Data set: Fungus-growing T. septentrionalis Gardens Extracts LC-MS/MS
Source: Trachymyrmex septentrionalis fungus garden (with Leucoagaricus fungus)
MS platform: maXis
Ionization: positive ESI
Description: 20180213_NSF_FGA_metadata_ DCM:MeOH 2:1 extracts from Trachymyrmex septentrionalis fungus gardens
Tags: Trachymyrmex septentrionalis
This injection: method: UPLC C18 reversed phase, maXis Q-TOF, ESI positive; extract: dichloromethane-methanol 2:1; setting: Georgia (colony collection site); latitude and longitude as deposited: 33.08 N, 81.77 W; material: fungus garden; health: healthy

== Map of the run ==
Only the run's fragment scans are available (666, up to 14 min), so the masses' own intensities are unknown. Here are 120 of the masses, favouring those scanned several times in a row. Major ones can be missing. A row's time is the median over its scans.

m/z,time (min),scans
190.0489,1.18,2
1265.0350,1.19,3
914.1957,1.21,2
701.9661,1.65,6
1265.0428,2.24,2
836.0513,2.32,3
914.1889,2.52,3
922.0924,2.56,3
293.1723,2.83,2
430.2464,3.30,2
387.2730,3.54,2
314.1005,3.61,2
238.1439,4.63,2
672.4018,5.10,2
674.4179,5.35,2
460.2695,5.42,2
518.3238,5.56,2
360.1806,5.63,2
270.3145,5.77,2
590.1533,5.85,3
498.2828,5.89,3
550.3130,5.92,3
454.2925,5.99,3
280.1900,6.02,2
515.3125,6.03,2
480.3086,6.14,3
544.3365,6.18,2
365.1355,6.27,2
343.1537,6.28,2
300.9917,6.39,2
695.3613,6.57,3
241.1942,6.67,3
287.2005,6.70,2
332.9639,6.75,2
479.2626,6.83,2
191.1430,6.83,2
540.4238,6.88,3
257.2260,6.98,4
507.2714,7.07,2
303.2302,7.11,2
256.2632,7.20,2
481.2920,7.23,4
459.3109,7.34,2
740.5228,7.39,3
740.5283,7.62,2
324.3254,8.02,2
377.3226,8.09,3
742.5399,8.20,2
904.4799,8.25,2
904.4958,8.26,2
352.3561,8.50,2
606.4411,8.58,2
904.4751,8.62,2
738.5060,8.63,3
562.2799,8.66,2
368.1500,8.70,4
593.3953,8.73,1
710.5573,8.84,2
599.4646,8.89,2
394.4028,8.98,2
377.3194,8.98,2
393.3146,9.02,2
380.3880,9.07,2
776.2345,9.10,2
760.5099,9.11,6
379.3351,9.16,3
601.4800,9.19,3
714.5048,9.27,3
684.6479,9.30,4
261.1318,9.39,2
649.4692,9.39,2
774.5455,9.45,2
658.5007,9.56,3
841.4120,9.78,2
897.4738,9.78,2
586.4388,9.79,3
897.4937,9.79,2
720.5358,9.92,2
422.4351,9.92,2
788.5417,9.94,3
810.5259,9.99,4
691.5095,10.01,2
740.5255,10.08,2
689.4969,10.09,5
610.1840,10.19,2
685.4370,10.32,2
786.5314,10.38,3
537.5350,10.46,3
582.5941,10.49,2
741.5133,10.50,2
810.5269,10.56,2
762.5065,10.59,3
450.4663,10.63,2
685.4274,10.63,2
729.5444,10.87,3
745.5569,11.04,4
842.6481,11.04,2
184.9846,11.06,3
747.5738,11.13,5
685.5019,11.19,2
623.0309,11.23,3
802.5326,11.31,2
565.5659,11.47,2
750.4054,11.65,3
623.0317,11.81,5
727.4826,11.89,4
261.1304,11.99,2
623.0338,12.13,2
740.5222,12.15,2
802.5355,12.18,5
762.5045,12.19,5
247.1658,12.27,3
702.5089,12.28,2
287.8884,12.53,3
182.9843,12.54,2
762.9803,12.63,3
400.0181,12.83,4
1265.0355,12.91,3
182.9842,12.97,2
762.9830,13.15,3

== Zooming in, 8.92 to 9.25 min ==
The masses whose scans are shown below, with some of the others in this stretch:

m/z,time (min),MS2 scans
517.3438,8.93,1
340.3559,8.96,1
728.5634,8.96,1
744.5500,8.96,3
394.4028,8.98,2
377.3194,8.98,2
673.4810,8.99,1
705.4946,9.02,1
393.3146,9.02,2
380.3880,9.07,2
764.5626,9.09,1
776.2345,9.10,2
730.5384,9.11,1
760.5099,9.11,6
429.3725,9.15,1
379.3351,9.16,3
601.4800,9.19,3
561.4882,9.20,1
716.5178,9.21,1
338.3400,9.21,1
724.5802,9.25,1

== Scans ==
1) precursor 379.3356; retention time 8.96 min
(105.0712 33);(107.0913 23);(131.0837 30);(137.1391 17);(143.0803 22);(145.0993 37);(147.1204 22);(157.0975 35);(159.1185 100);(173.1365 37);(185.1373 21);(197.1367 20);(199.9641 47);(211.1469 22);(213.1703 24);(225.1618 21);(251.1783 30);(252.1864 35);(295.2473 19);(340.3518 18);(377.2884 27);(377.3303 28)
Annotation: Best ion formula, uncertain: C28H43+. Some main peaks are unassigned, so the spectrum may be mixed.

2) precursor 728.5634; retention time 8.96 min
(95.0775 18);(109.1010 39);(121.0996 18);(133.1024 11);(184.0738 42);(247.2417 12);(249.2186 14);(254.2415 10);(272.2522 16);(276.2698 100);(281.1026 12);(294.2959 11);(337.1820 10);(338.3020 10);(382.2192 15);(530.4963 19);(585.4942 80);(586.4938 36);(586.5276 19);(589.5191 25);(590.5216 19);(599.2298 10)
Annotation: By mass alone: 133.1024 C10H13+, 109.1010 C8H13+.

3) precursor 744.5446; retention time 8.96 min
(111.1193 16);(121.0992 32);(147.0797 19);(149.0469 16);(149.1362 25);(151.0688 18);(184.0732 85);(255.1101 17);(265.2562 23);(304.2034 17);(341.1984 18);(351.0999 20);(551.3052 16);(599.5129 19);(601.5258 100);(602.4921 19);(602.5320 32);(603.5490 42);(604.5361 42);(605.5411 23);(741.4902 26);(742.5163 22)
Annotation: Unassigned.

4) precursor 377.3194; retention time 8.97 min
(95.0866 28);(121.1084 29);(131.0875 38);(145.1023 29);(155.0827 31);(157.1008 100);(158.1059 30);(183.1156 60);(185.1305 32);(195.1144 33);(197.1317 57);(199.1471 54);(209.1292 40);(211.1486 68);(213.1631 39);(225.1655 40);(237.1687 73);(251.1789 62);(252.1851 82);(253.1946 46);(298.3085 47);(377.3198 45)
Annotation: Best ion formula, uncertain: C28H41+. Estimated probability 0.73.
Fragment ions:
- 95.0866 C7H11+
- 145.1023 C11H13+
- 157.1008 C12H13+
- 183.1156 C14H15+
- 197.1317 C15H17+
- 199.1471 C15H19+
- 211.1486 C16H19+
- 213.1631 C16H21+
- 225.1655 C17H21+
- 251.1789 C19H23+
- 253.1946 C19H25+
- 377.3198 C28H41+ precursor
Chance of each structure:
- 8% CC(C)C(C)C=CC(C)C1CC=C2C3=C(CCC21C)C1(C)CCC(O)CC1=CC3 as [M+H-H2O]+
- 7% CC(C)C(C)C=CC(C)C1CCC2C3=CC=C4C=CCCC4(C)C3=CCC21C as [M+H]+
- 85% other

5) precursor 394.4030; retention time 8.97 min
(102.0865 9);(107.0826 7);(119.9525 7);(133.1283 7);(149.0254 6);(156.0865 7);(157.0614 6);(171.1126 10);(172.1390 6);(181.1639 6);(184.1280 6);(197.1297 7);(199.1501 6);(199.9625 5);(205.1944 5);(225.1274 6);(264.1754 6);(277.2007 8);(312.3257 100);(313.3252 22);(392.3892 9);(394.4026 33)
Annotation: Best ion formula, uncertain: C26H52NO+. Estimated probability 0.58.
Fragment ions:
- 205.1944 C15H25+
- 312.3257 C20H42NO+ (loss of C6H10)
- 394.4026 C26H52NO+ precursor

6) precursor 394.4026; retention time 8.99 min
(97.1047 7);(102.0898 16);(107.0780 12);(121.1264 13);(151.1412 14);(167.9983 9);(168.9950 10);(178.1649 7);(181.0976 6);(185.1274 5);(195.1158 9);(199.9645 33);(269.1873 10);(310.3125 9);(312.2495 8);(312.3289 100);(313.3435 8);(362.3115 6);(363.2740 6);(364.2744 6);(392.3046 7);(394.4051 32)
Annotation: Best ion formula, uncertain: C26H52NO+. Estimated probability 0.58.
Fragment ions:
- 310.3125 C20H40NO+ (loss of C6H12)
- 312.3289 C20H42NO+ (loss of C6H10)
- 394.4051 C26H52NO+ precursor

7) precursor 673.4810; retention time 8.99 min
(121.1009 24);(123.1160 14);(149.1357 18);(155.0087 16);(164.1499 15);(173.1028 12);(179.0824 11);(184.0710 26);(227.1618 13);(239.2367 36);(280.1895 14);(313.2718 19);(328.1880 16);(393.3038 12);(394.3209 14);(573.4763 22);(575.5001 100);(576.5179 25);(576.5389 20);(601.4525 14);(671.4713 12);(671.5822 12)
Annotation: Ion C37H70O8P+, likely [M+H]+ of C37H69O8P; structure open.

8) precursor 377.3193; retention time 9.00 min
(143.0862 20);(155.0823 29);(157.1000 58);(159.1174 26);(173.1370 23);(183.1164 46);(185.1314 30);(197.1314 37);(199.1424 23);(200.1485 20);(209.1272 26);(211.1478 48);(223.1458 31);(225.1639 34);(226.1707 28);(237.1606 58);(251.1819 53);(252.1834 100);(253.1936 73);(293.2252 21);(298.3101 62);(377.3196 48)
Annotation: Best ion formula, uncertain: C28H41+. This scan alone may not settle the call.

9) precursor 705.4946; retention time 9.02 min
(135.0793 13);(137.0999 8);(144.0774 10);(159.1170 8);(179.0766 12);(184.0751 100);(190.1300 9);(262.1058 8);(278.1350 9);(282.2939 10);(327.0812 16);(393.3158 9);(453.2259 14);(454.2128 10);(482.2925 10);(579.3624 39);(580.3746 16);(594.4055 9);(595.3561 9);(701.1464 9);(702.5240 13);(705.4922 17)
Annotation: A weak lead: SM 35:7;O2, C40H69N2O6P, [M+H]+. Estimated probability 0.58.
Fragment ions:
- 135.0793 C9H11O+
- 159.1170 C12H15+
- 184.0751 C12H10NO+
- 453.2259 C23H36NO6P+•
- 580.3746 C32H55NO6P+
- 594.4055 C37H57NO3P+
- 705.4922 C40H70N2O6P+ precursor

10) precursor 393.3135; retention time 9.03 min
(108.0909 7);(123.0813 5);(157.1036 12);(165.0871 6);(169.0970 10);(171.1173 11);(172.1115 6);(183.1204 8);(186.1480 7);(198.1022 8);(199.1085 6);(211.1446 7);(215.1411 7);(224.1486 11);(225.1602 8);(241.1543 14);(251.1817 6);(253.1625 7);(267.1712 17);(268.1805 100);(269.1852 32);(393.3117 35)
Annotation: By mass alone: 171.1173 C13H15+, 123.0813 C8H11O+.

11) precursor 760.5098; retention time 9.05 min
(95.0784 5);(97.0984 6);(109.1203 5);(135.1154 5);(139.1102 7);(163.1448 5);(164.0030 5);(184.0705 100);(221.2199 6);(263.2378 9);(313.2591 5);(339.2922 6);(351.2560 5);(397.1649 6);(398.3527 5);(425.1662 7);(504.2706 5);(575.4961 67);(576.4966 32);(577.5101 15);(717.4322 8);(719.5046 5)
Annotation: Ion formula C40H75NO10P+; adduct and structure open. Estimated probability 1.00. Class: Glycerophospholipids.
Fragment ions:
- 263.2378 C18H31O+
- 504.2706 C24H43NO8P+

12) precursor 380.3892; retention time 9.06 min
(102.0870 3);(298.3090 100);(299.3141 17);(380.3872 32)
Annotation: Ion formula C25H50NO+; adduct and structure open. This scan alone may not settle the call. Estimated probability 0.93.
Fragment ions:
- 298.3090 C19H40NO+ (loss of C6H10)
- 380.3872 C25H50NO+ precursor

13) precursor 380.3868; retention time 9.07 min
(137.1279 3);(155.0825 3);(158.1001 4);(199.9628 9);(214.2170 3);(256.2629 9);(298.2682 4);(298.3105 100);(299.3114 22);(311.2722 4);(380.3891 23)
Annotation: Ion formula C25H50NO+; adduct and structure open. This scan alone may not settle the call. Estimated probability 0.94.
Fragment ions:
- 256.2629 C16H34NO+
- 298.3105 C19H40NO+ (loss of C6H10)
- 380.3891 C25H50NO+ precursor

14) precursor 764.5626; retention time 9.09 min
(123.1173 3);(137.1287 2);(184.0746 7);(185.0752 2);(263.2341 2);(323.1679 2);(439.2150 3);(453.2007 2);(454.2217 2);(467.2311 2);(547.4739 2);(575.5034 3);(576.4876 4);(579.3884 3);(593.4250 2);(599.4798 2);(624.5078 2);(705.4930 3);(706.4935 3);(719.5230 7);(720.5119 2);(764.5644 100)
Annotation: Neutral losses: C3H9N to 705.4930. By mass alone: 123.1173 C9H15+.

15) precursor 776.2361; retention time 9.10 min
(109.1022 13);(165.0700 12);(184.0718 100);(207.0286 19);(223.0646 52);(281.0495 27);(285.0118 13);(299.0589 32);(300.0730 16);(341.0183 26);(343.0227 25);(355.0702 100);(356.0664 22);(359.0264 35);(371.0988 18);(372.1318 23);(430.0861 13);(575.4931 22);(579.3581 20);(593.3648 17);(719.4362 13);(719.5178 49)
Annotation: By mass alone: 109.1022 C8H13+.

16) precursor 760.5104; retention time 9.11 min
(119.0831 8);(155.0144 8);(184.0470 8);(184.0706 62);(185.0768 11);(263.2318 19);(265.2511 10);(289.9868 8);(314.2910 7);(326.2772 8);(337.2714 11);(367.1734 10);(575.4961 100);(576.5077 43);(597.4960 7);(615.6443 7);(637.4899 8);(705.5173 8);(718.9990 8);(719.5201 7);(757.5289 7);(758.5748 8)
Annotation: Ion C40H75NO10P+, likely [M+H]+ of C40H74NO10P; structure open. Estimated probability 0.85. Class: Glycerophospholipids.
Fragment ions:
- 265.2511 C18H33O+
- 337.2714 C21H37O3+
- 367.1734 C19H27O7+
- 576.5077 C33H71NO4P+

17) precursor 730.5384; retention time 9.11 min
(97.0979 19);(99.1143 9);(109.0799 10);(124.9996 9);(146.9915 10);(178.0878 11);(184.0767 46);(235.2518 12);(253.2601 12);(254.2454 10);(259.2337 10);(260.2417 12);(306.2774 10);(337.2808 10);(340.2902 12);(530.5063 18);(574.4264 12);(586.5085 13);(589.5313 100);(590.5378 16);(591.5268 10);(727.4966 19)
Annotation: Ion C40H77NO8P+, likely [M+H]+ of C40H76NO8P; structure open. Estimated probability 0.75. Class: Glycerophospholipids.
Fragment ions:
- 124.9996 C2H6O4P+
- 178.0878 C10H12NO2+
- 184.0767 C12H10NO+
- 306.2774 C20H36NO+
- 574.4264 C31H61NO6P+
- 589.5313 C35H74O4P+

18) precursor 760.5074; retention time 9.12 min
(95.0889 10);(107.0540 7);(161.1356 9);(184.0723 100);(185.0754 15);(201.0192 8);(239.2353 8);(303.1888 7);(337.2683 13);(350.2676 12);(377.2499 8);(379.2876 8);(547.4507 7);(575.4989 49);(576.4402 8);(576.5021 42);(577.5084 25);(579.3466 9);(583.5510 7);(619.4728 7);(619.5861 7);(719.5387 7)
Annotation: Fragments are those of a phosphatidylserine. Mass fits PS 34:2, C40H74NO10P, as [M+H]+.
Fragment ions:
- 239.2353 C16H31O+
- 350.2676 C21H36NO3+
- 377.2499 C26H33O2+
- 576.5021 C36H66NO4+
- 619.4728 C34H68O7P+

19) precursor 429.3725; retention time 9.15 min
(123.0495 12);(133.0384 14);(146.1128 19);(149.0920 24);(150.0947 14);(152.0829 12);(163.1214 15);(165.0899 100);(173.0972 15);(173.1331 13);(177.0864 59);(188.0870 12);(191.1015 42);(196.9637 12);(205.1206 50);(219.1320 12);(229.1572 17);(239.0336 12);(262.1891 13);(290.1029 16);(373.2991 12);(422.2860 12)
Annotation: Ion formula C29H49O2+; adduct and structure open. Some main peaks are unassigned, so the spectrum may be mixed.

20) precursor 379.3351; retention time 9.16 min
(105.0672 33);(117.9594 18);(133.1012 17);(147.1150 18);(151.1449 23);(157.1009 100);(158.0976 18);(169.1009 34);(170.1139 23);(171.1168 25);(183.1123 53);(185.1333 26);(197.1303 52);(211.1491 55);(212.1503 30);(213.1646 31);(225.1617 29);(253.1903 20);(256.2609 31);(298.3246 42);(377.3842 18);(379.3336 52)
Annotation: Best ion formula, uncertain: C28H43+. Some main peaks are unassigned, so the spectrum may be mixed.

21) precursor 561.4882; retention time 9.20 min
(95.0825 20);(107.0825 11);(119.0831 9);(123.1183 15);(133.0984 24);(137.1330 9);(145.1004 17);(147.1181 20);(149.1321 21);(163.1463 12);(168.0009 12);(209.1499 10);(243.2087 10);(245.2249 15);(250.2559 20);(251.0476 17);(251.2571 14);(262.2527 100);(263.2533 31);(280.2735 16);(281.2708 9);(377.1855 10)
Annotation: Best ion formula, uncertain: C36H65O4+. Some main peaks are unassigned, so the spectrum may be mixed.

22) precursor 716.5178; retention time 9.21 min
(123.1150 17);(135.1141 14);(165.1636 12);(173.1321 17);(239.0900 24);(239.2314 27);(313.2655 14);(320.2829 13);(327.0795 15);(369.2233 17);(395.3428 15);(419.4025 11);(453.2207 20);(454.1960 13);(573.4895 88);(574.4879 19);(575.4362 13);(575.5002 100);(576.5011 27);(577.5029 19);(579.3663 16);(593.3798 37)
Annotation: Lipid: PE 34:2 (C39H74NO8P, [M+H]+). Sum composition; the individual chains are not resolved.
Fragment ions:
- 165.1636 C12H21+
- 173.1321 C13H17+
- 239.0900 C12H15O5+
- 369.2233 C27H29O+
- 573.4895 C37H65O4+
- 575.5002 C37H67O4+

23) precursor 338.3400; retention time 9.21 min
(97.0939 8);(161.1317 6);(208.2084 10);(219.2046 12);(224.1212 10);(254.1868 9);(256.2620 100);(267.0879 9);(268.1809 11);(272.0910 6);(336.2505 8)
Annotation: Tentatively N-cyclohexylhexadecanamide, CCCCCCCCCCCCCCCC(=O)NC1CCCCC1 or a related isomer (C22H43NO, [M+H]+). Estimated probability 0.69. Class: Fatty Acyls. This scan alone may not settle the call.
Fragment ions:
- 161.1317 C12H17+
- 256.2620 C16H34NO+ (loss of C6H10)

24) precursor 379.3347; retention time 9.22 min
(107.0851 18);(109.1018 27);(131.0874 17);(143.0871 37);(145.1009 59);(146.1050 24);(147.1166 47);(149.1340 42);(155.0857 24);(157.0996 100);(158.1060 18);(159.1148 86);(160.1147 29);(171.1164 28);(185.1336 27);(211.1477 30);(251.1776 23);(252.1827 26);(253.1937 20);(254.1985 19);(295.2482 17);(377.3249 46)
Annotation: Best ion formula, uncertain: C28H43+. This scan alone may not settle the call. Some main peaks are unassigned, so the spectrum may be mixed.

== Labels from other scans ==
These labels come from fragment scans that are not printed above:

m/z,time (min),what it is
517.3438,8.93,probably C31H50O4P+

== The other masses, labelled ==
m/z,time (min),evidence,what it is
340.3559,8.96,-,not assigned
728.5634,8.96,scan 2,not assigned
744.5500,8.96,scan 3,not assigned
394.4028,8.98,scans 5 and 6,tentatively C26H52NO+
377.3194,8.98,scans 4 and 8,tentatively C28H41+
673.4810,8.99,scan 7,probably C37H69O8P [M+H]+
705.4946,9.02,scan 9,"tentatively SM 35:7;O2, C40H69N2O6P [M+H]+"
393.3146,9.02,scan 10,not assigned
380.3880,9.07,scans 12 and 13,probably C25H50NO+
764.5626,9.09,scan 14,not assigned
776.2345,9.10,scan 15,not assigned
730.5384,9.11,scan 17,probably C40H76NO8P [M+H]+
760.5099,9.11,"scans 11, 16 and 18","PS 34:2, C40H74NO10P [M+H]+"
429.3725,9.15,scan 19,probably C29H49O2+ (the spectrum may be mixed)
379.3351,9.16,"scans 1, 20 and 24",tentatively C28H43+ (the spectrum may be mixed)
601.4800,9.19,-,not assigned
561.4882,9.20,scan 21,tentatively C36H65O4+ (the spectrum may be mixed)
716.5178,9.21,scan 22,"PE 34:2, C39H74NO8P [M+H]+"
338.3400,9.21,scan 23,"tentatively N-cyclohexylhexadecanamide or an isomer, C22H43NO [M+H]+, usually a lab contaminant"
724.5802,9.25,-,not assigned